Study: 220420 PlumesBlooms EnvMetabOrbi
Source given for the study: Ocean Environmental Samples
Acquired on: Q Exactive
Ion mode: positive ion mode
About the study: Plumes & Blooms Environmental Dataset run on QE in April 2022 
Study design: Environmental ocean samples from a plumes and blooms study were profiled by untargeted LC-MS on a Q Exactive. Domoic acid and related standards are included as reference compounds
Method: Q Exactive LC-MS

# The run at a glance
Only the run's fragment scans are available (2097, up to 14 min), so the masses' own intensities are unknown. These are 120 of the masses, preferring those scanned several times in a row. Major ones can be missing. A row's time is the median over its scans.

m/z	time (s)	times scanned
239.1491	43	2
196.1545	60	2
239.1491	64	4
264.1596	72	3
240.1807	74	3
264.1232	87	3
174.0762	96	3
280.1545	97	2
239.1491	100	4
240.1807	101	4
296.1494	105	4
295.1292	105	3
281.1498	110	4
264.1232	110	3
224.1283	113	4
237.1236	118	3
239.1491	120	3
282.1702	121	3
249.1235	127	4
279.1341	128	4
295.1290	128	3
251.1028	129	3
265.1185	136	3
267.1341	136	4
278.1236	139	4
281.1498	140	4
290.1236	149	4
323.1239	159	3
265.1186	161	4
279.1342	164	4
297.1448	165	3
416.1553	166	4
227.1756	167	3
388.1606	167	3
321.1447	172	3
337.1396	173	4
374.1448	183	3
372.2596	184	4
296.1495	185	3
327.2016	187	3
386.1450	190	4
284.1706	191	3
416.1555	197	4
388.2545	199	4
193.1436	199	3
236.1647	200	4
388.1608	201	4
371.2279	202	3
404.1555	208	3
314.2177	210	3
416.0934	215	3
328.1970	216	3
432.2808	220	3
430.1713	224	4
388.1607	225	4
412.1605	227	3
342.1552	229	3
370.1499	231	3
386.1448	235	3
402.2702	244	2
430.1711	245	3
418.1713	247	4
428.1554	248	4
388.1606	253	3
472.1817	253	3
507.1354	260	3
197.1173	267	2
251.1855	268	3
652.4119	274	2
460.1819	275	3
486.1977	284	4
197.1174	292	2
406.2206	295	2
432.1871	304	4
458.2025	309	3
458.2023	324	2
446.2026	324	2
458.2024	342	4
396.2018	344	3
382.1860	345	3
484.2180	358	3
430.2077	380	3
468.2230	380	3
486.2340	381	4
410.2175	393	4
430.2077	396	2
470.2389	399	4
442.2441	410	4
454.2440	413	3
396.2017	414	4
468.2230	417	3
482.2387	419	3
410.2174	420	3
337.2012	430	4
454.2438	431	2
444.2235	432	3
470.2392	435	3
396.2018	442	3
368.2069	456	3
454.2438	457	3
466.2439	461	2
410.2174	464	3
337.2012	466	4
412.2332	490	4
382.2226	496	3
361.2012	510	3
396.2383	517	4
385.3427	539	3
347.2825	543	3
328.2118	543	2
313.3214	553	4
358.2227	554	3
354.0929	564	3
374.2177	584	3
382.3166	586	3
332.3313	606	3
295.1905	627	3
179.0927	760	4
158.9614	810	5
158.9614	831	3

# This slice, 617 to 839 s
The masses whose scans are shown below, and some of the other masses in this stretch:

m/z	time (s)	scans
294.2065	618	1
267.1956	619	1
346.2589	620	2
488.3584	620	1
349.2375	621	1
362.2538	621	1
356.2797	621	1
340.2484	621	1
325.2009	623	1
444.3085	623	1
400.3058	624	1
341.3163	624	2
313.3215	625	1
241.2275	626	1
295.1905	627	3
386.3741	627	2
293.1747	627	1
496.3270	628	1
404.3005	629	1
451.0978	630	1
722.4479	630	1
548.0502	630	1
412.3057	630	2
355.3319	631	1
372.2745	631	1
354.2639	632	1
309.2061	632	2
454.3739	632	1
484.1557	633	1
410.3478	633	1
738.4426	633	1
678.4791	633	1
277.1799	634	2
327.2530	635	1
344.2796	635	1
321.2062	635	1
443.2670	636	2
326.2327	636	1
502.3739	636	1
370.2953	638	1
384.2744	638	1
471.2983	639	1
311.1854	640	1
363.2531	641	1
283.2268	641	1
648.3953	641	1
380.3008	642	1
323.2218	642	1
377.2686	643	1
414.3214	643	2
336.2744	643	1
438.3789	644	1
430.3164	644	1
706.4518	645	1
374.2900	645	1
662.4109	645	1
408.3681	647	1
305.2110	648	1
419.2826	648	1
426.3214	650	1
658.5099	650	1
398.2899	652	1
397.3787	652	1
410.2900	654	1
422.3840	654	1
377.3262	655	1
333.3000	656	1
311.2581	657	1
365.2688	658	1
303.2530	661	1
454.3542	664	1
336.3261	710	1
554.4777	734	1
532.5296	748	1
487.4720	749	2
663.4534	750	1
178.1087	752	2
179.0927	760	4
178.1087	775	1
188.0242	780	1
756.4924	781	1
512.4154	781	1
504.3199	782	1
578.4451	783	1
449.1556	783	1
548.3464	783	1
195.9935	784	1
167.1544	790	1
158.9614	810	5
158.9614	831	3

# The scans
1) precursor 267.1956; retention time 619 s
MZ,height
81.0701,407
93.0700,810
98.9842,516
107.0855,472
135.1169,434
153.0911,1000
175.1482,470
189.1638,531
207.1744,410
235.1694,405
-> Ion formula C16H27O3+; adduct and structure open.
Peak formulas, by exact mass: 81.0701: C6H9+ (C10H18O3 lost); 93.0700: C7H9+ (C9H18O3 lost); 107.0855: C8H11+ (C8H16O3 lost); 135.1169: C10H15+ (C6H12O3 lost); 153.0911: C9H13O2+ (C7H14O lost); 175.1482: C13H19+ (C3H8O3 lost); 189.1638: C14H21+ (C2H6O3 lost); 207.1744: C14H23O+ (C2H4O2 lost); 235.1694: C15H23O2+ (CH4O lost)

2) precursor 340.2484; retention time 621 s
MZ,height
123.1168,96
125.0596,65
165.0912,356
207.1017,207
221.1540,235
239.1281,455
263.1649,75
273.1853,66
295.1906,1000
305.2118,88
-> Ion formula C19H34NO4+; adduct and structure open.
Peak formulas, by exact mass: 123.1168: C9H15+; 125.0596: C7H9O2+; 165.0912: C10H13O2+ (C9H21NO2 lost); 221.1540: C14H21O2+ (C5H13NO2 lost); 239.1281: C13H19O4+ (C6H15N lost); 263.1649: C16H23O3+; 273.1853: C18H25O2+; 295.1906: C17H27O4+ (C2H7N lost); 305.2118: C19H29O3+ (H2O + NH3 lost)

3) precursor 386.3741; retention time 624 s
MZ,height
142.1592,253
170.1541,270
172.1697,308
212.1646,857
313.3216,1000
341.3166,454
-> Ion formula probably C22H48N3O2+.
Peak formulas, by exact mass: 142.1592: C9H20N+; 170.1541: C10H20NO+; 172.1697: C10H22NO+; 212.1646: C12H22NO2+; 313.3216: C19H41N2O+ (C3H7NO lost); 341.3166: C20H41N2O2+ (C2H7N lost)

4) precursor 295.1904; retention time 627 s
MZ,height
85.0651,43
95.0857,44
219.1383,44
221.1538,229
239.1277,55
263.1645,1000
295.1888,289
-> Level 3: related to the [M+H]+ ion of Methyl jasmonate, CCC=CCC1C(=O)CCC1CC(=O)OC, with +C4H6O (+70.0419 Da). (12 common, 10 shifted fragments) So [M+H]+ of C17H26O4. The formula is firmer than the structure.
Peak formulas, by exact mass: 85.0651: C5H9O+; 95.0857: C7H11+; 219.1383: C14H19O2+ (C3H8O2 lost); 221.1538: C14H21O2+ (C3H6O2 lost); 239.1277: C13H19O4+ (C4H8 lost); 263.1645: C16H23O3+ (CH4O lost); 295.1888: C17H27O4+ (precursor)

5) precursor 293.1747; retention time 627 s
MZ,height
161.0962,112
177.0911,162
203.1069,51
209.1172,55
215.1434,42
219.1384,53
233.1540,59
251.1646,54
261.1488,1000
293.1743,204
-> C17H25O4+; most likely C17H24O4 as [M+H]+. No structure assigned.
Peak formulas, by exact mass: 161.0962: C11H13O+ (C6H12O3 lost); 177.0911: C11H13O2+ (C6H12O2 lost); 203.1069: C13H15O2+ (C4H10O2 lost); 209.1172: C12H17O3+ (C5H8O lost); 215.1434: C15H19O+ (C2H6O3 lost); 219.1384: C14H19O2+ (C3H6O2 lost); 233.1540: C15H21O2+ (C2H4O2 lost); 251.1646: C15H23O3+ (C2H2O lost); 261.1488: C16H21O3+ (CH4O lost); 293.1743: C17H25O4+ (precursor)

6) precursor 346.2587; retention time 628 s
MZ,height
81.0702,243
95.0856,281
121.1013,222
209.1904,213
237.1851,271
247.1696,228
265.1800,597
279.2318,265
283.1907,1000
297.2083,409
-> C18H36NO5+; most likely C18H32O5 as [M+NH4]+. No structure assigned.
Peak formulas, by exact mass: 81.0702: C6H9+; 95.0856: C7H11+; 121.1013: C9H13+; 209.1904: C14H25O+ (C4H11NO4 lost); 237.1851: C15H25O2+; 247.1696: C16H23O2+; 265.1800: C16H25O3+; 283.1907: C16H27O4+

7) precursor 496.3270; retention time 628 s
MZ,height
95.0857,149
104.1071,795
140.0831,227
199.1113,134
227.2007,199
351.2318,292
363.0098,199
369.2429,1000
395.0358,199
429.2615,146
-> Ion formula probably C27H46NO7+.
Peak formulas, by exact mass: 95.0857: C7H11+; 104.1071: C5H14NO+; 199.1113: C14H15O+; 227.2007: C14H27O2+; 351.2318: C24H31O2+; 369.2429: C24H33O3+

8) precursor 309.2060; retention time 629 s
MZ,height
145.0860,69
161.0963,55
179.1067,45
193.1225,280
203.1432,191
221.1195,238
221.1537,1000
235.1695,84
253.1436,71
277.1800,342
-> C18H29O4+; most likely C18H28O4 as [M+H]+. No structure assigned.
Peak formulas, by exact mass: 145.0860: C7H13O3+ (C11H16O lost); 161.0963: C11H13O+ (C7H16O3 lost); 179.1067: C11H15O2+ (C7H14O2 lost); 193.1225: C12H17O2+ (C6H12O2 lost); 203.1432: C14H19O+ (C4H10O3 lost); 221.1537: C14H21O2+ (C4H8O2 lost); 235.1695: C15H23O2+ (C3H6O2 lost); 253.1436: C14H21O4+ (C4H8 lost); 277.1800: C17H25O3+ (CH4O lost)

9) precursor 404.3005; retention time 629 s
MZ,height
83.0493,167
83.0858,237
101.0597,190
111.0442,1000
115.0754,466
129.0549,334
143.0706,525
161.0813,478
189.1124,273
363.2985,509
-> Ion formula C21H42NO6+; adduct and structure open.
Peak formulas, by exact mass: 83.0493: C5H7O+; 83.0858: C6H11+; 101.0597: C5H9O2+; 111.0442: C6H7O2+; 115.0754: C6H11O2+; 129.0549: C6H9O3+; 143.0706: C7H11O3+; 161.0813: C7H13O4+; 189.1124: C9H17O4+

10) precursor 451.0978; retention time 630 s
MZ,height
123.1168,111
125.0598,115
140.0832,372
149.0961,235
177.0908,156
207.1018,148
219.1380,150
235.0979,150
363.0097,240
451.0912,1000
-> By mass alone: 149.0961 C10H13O+, 125.0598 C7H9O2+, 123.1168 C9H15+. Candidate ion formulas, none certain: C19H19N2O11+, score 0.24. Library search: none.

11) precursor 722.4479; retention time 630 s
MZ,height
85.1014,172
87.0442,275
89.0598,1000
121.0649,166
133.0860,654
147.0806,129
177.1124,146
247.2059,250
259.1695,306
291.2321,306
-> Ion formula probably C39H64NO11+.
Peak formulas, by exact mass: 85.1014: C6H13+; 87.0442: C4H7O2+; 121.0649: C8H9O+; 147.0806: C10H11O+; 247.2059: C17H27O+; 259.1695: C17H23O2+; 291.2321: C19H31O2+

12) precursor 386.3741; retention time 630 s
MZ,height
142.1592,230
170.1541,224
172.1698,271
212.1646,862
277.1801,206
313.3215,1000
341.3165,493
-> Ion formula probably C22H48N3O2+.
Peak formulas, by exact mass: 142.1592: C9H20N+; 170.1541: C10H20NO+; 172.1698: C10H22NO+; 212.1646: C12H22NO2+; 313.3215: C19H41N2O+ (C3H7NO lost); 341.3165: C20H41N2O2+ (C2H7N lost)

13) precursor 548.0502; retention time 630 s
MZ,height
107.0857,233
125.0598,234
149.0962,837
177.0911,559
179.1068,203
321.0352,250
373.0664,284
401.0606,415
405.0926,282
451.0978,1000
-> By mass alone: 149.0962 C10H13O+, 125.0598 C7H9O2+, 107.0857 C8H11+. No confident formula. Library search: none.

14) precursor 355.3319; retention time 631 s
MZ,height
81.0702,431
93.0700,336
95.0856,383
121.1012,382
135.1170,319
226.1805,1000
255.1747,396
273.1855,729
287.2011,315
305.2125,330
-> C21H43N2O2+; most likely C21H42N2O2 as [M+H]+. No structure assigned. A better scan would help confirm this.
Peak formulas, by exact mass: 81.0702: C6H9+; 93.0700: C7H9+; 95.0856: C7H11+; 121.1012: C9H13+; 135.1170: C10H15+; 226.1805: C13H24NO2+ (C8H19N lost)

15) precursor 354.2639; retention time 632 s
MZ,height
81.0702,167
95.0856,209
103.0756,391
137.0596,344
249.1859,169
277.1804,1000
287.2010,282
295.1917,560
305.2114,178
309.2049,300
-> C20H36NO4+; most likely C20H32O4 as [M+NH4]+. No structure assigned.
Peak formulas, by exact mass: 81.0702: C6H9+; 95.0856: C7H11+; 103.0756: C5H11O2+; 137.0596: C8H9O2+; 249.1859: C16H25O2+ (C4H11NO2 lost); 277.1804: C17H25O3+; 287.2010: C19H27O2+; 295.1917: C17H27O4+ (C3H9N lost); 305.2114: C19H29O3+

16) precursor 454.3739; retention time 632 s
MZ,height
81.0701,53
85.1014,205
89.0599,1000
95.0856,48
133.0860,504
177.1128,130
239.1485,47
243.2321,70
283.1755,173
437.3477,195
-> [M+NH4]+ of C23H48O7; a weak lead is CCCCCCCCCCCOCCOCCOCCOCCOCCOCCO or something close to it.
Peak formulas, by exact mass: 81.0701: C6H9+; 85.1014: C6H13+; 89.0599: C4H9O2+; 95.0856: C7H11+; 133.0860: C6H13O3+; 177.1128: C8H17O4+; 239.1485: C10H23O6+; 243.2321: C15H31O2+; 283.1755: C12H27O7+ (C11H25N lost); 437.3477: C23H49O7+ (NH3 lost)

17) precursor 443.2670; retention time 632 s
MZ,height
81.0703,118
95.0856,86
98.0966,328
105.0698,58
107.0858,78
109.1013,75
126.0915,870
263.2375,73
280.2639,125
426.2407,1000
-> Precursor loses NH3 to 426.2407. By mass alone: 126.0915 C7H12NO+, 109.1013 C8H13+, 107.0858 C8H11+, 105.0698 C8H9+, 98.0966 C6H12N+, 95.0856 C7H11+, 81.0703 C6H9+. Candidate ion formulas, none certain: C27H36N2NaO2+, score 0.43. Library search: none.

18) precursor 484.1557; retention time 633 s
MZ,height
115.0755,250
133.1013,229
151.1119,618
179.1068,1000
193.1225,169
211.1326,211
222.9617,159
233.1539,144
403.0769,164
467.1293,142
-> Precursor loses NH3 to 467.1293. By mass alone: 151.1119 C10H15O+, 133.1013 C10H13+, 115.0755 C6H11O2+. No confident formula. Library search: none.

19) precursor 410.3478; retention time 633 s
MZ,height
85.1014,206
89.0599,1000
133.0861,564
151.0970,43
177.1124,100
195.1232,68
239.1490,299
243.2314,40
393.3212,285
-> [M+NH4]+ of C21H44O6; a weak lead is 2-[2-[2-[2-(2-undecoxyethoxy)ethoxy]ethoxy]ethoxy]ethanol, CCCCCCCCCCCOCCOCCOCCOCCOCCO or something close to it.
Peak formulas, by exact mass: 85.1014: C6H13+; 151.0970: C6H15O4+; 195.1232: C8H19O5+; 239.1490: C10H23O6+ (C11H25N lost); 393.3212: C21H45O6+ (NH3 lost)

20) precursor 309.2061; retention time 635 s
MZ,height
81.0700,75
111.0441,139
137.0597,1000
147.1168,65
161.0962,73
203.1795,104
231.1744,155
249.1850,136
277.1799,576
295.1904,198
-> C18H29O4+; most likely C18H28O4 as [M+H]+. No structure assigned.
Peak formulas, by exact mass: 81.0700: C6H9+; 111.0441: C6H7O2+ (C12H22O2 lost); 137.0597: C8H9O2+ (C10H20O2 lost); 147.1168: C11H15+ (C7H14O4 lost); 161.0962: C11H13O+ (C7H16O3 lost); 203.1795: C15H23+ (C3H6O4 lost); 231.1744: C16H23O+ (C2H6O3 lost); 249.1850: C16H25O2+ (C2H4O2 lost); 277.1799: C17H25O3+ (CH4O lost); 295.1904: C17H27O4+ (CH2 lost)

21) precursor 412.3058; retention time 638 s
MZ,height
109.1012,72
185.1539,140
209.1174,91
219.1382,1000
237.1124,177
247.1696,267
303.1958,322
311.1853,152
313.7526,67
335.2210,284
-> C23H42NO5+; most likely C23H38O5 as [M+NH4]+. No structure assigned.
Peak formulas, by exact mass: 109.1012: C8H13+; 185.1539: C11H21O2+; 209.1174: C12H17O3+; 219.1382: C14H19O2+; 311.1853: C17H27O5+ (C6H15N lost)

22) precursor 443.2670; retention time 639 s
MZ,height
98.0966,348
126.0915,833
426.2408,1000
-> Precursor loses NH3 to 426.2408. By mass alone: 126.0915 C7H12NO+, 98.0966 C6H12N+. Candidate ion formulas, none certain: C22H40N2O5P+, score 0.23; C27H36N2NaO2+, score 0.19; C24H40KN2O3+, score 0.08. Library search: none.

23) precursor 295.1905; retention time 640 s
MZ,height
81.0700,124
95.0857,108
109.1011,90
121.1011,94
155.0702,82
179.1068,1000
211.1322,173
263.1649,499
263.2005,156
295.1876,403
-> C17H27O4+; most likely C17H26O4 as [M+H]+. No structure assigned.
Peak formulas, by exact mass: 81.0700: C6H9+; 95.0857: C7H11+; 109.1011: C8H13+ (C9H14O4 lost); 121.1011: C9H13+ (C8H14O4 lost); 155.0702: C8H11O3+ (C9H16O lost); 179.1068: C11H15O2+ (C6H12O2 lost); 211.1322: C12H19O3+ (C5H8O lost); 263.1649: C16H23O3+ (CH4O lost); 295.1876: C17H27O4+ (precursor)

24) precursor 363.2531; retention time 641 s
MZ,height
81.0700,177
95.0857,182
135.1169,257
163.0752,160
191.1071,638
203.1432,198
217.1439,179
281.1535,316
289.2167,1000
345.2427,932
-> Ion formula C22H35O4+; adduct and structure open.
Peak formulas, by exact mass: 81.0700: C6H9+; 95.0857: C7H11+; 135.1169: C10H15+; 163.0752: C10H11O2+; 191.1071: C12H15O2+ (C10H20O2 lost); 203.1432: C14H19O+ (C8H16O3 lost); 217.1439: C11H21O4+ (C11H14 lost); 289.2167: C19H29O2+ (C3H6O2 lost); 345.2427: C22H33O3+ (H2O lost)

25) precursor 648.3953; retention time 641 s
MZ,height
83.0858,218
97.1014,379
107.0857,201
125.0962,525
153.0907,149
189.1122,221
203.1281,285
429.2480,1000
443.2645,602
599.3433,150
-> C32H58NO12+; most likely C32H54O12 as [M+NH4]+. No structure assigned.
Peak formulas, by exact mass: 83.0858: C6H11+; 97.1014: C7H13+; 107.0857: C8H11+; 125.0962: C8H13O+; 153.0907: C9H13O2+; 189.1122: C9H17O4+; 203.1281: C10H19O4+; 429.2480: C22H37O8+; 443.2645: C23H39O8+; 599.3433: C31H51O11+

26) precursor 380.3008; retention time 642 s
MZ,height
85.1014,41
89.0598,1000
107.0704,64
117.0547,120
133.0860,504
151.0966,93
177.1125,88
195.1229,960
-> C19H42NO6+; most likely C19H38O6 as [M+NH4]+. No structure assigned.
Peak formulas, by exact mass: 85.1014: C6H13+; 89.0598: C4H9O2+; 107.0704: C4H11O3+; 117.0547: C5H9O3+; 133.0860: C6H13O3+; 151.0966: C6H15O4+; 177.1125: C8H17O4+; 195.1229: C8H19O5+ (C11H23NO lost)

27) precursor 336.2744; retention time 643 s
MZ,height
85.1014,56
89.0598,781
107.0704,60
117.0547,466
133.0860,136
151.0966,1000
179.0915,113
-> C17H38NO5+; most likely C17H34O5 as [M+NH4]+. No structure assigned.
Chance of each structure for C17H34O5 [M+NH4]+: methyl 2-[2-(2-decoxyethoxy)ethoxy]acetate, CCCCCCCCCCOCCOCCOCC(=O)OC 0.22; something else 0.78
Peak formulas, by exact mass: 85.1014: C6H13+; 107.0704: C4H11O3+; 117.0547: C5H9O3+; 151.0966: C6H15O4+ (C11H23NO lost); 179.0915: C7H15O5+ (C10H23N lost)

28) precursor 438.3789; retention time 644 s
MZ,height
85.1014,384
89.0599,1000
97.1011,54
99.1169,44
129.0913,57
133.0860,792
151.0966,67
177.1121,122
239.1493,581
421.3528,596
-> C23H52NO6+; most likely C23H48O6 as [M+NH4]+. No structure assigned.
Peak formulas, by exact mass: 85.1014: C6H13+; 97.1011: C7H13+; 99.1169: C7H15+; 129.0913: C7H13O2+; 151.0966: C6H15O4+; 239.1493: C10H23O6+ (C13H29N lost); 421.3528: C23H49O6+ (NH3 lost)

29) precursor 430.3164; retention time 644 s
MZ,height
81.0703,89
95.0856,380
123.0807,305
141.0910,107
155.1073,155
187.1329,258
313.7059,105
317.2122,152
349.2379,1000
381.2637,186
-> C23H44NO6+; most likely C23H40O6 as [M+NH4]+. No structure assigned.
Peak formulas, by exact mass: 81.0703: C6H9+; 95.0856: C7H11+; 123.0807: C8H11O+; 141.0910: C8H13O2+; 155.1073: C9H15O2+; 187.1329: C10H19O3+; 317.2122: C20H29O3+; 349.2379: C21H33O4+; 381.2637: C22H37O5+

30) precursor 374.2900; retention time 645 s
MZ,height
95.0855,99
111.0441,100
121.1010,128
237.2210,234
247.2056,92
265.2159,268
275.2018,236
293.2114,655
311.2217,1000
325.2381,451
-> C20H40NO5+; most likely C20H36O5 as [M+NH4]+. No structure assigned.
Peak formulas, by exact mass: 95.0855: C7H11+; 111.0441: C6H7O2+; 121.1010: C9H13+; 237.2210: C16H29O+ (C4H11NO4 lost); 247.2056: C17H27O+; 265.2159: C17H29O2+; 275.2018: C18H27O2+; 293.2114: C18H29O3+; 311.2217: C18H31O4+; 325.2381: C19H33O4+

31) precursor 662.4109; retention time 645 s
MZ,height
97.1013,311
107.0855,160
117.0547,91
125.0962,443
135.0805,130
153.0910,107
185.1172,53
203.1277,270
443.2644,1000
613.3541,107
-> C33H60NO12+; most likely C33H56O12 as [M+NH4]+. No structure assigned.
Chance of each structure for C33H56O12 [M+NH4]+: COC(=O)CCCCCCCC(=O)OCC(COC(=O)CCCCCCCC(=O)OC)OC(=O)CCCCCCCC(=O)OC (in silico) 0.17; something else 0.83
Peak formulas, by exact mass: 97.1013: C7H13+; 107.0855: C8H11+; 117.0547: C5H9O3+; 125.0962: C8H13O+; 135.0805: C9H11O+; 153.0910: C9H13O2+; 185.1172: C10H17O3+; 203.1277: C10H19O4+; 443.2644: C23H39O8+

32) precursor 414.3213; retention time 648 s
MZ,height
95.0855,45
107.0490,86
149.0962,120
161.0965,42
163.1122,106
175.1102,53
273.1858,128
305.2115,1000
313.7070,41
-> C23H44NO5+; most likely C23H40O5 as [M+NH4]+. No structure assigned. Some main peaks are unassigned, so the spectrum may be mixed.

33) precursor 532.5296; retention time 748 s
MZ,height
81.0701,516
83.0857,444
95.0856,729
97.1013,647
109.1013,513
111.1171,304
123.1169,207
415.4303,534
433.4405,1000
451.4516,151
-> By mass alone: 123.1169 C9H15+, 111.1171 C8H15+, 109.1013 C8H13+, 97.1013 C7H13+, 95.0856 C7H11+, 83.0857 C6H11+, 81.0701 C6H9+. No confident formula. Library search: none.

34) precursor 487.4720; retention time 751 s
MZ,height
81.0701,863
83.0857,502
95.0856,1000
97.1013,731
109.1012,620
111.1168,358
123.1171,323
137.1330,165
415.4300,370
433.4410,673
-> [M+H]+ of C30H62O4; a weak lead is triacontane-1,3,27,29-tetrol, CC(O)CC(O)CCCCCCCCCCCCCCCCCCCCCCCC(O)CCO or something close to it.
Chance of each structure for C30H62O4 [M+H]+: triacontane-1,3,27,29-tetrol, CC(O)CC(O)CCCCCCCCCCCCCCCCCCCCCCCC(O)CCO 0.26; something else 0.74
Peak formulas, by exact mass: 81.0701: C6H9+; 83.0857: C6H11+; 95.0856: C7H11+; 97.1013: C7H13+; 109.1012: C8H13+; 111.1168: C8H15+; 123.1171: C9H15+; 137.1330: C10H17+; 415.4300: C30H55+; 433.4410: C30H57O+ (3 H2O lost)

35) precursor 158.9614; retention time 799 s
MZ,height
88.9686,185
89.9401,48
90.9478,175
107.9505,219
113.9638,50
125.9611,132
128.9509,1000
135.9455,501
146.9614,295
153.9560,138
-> Likely salt cluster ion.

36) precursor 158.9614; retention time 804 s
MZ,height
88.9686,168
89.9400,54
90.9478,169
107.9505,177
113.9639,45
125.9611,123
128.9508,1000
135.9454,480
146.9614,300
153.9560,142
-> Likely salt cluster ion.

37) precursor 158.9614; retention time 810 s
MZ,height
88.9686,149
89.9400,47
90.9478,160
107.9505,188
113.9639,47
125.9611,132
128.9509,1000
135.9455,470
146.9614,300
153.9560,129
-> Likely salt cluster ion.

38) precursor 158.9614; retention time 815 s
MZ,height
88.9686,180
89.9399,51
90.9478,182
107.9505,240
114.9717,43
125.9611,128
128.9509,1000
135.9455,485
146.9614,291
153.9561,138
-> Likely salt cluster ion.

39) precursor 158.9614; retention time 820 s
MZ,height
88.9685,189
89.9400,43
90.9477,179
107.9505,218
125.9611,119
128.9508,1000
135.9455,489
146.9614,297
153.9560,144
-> Likely salt cluster ion.

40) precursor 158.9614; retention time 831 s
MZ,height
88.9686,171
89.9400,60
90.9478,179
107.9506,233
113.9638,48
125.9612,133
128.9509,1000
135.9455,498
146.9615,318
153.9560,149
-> Likely salt cluster ion.

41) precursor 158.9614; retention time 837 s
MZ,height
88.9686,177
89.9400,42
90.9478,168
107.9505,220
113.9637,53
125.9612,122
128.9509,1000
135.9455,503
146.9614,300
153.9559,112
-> Likely salt cluster ion.

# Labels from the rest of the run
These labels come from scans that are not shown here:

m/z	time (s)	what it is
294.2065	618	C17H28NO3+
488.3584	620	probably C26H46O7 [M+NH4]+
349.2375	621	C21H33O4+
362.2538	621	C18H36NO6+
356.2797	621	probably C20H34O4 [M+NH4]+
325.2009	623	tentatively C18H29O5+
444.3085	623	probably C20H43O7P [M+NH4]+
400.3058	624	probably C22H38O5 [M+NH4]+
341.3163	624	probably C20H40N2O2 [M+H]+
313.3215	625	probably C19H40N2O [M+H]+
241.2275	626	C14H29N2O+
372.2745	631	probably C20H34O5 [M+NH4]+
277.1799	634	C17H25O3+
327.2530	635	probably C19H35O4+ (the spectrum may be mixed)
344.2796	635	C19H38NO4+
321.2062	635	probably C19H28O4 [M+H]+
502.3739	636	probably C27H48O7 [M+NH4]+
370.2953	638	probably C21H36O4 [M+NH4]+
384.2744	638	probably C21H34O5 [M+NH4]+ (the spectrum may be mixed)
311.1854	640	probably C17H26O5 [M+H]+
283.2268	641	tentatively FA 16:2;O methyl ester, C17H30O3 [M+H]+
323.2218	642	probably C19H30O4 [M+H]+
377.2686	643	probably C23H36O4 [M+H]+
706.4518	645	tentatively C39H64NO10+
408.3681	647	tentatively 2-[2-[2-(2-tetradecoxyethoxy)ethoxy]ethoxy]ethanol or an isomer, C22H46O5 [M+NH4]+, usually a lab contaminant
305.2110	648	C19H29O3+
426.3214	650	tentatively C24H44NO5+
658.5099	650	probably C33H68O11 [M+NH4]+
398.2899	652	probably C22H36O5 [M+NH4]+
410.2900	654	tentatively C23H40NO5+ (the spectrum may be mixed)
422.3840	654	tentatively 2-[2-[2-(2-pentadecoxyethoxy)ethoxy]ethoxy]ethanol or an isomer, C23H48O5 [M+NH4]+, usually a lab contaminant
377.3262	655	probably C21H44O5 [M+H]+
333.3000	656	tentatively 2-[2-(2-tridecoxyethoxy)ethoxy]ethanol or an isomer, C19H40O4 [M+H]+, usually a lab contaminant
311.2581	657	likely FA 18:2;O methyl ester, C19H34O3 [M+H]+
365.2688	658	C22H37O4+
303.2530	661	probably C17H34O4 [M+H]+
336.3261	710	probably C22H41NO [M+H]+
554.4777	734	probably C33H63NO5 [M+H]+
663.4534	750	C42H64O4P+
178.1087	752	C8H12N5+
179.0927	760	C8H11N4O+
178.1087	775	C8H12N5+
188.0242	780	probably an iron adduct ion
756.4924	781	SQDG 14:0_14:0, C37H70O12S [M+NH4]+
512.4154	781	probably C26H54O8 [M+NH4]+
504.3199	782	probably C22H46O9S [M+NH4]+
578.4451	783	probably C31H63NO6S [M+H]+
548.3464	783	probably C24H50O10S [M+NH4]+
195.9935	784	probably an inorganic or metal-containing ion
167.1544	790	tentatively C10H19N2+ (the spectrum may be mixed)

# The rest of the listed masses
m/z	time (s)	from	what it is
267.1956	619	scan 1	C16H27O3+
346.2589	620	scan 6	probably C18H32O5 [M+NH4]+
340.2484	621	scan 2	C19H34NO4+
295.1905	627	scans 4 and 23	probably C17H26O4 [M+H]+
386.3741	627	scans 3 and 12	tentatively C22H48N3O2+
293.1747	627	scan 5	probably C17H24O4 [M+H]+
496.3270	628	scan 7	tentatively C27H46NO7+
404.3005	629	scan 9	C21H42NO6+
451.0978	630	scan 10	unknown
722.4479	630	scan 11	tentatively C39H64NO11+
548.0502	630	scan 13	unknown
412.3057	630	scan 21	probably C23H38O5 [M+NH4]+
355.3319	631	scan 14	probably C21H42N2O2 [M+H]+
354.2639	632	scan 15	probably C20H32O4 [M+NH4]+
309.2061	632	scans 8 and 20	probably C18H28O4 [M+H]+
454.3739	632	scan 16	tentatively CCCCCCCCCCCOCCOCCOCCOCCOCCOCCO or an isomer, C23H48O7 [M+NH4]+, usually a lab contaminant
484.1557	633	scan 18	unknown
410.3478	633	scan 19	tentatively 2-[2-[2-[2-(2-undecoxyethoxy)ethoxy]ethoxy]ethoxy]ethanol or an isomer, C21H44O6 [M+NH4]+, usually a lab contaminant
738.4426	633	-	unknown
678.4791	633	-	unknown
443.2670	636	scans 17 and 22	unknown
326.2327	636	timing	probably [M+NH4]+ of the molecule that gives 309.2061 (C18H28O4)
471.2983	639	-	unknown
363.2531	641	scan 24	C22H35O4+
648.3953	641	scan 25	probably C32H54O12 [M+NH4]+
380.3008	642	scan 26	probably C19H38O6 [M+NH4]+
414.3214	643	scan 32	probably C23H40O5 [M+NH4]+ (the spectrum may be mixed)
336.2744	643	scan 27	probably C17H34O5 [M+NH4]+
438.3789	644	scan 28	probably C23H48O6 [M+NH4]+
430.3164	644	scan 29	probably C23H40O6 [M+NH4]+
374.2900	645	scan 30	probably C20H36O5 [M+NH4]+
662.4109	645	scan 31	probably C33H56O12 [M+NH4]+
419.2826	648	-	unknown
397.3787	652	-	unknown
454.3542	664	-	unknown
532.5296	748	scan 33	unknown
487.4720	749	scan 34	tentatively triacontane-1,3,27,29-tetrol or an isomer, C30H62O4 [M+H]+
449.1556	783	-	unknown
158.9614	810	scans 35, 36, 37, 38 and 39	probably a salt cluster ion
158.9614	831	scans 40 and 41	probably a salt cluster ion

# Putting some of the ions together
- At 632 s, 2 masses probably come from one molecule, C18H28O4: 309.2061 [M+H]+ and 326.2327 [M+NH4]+.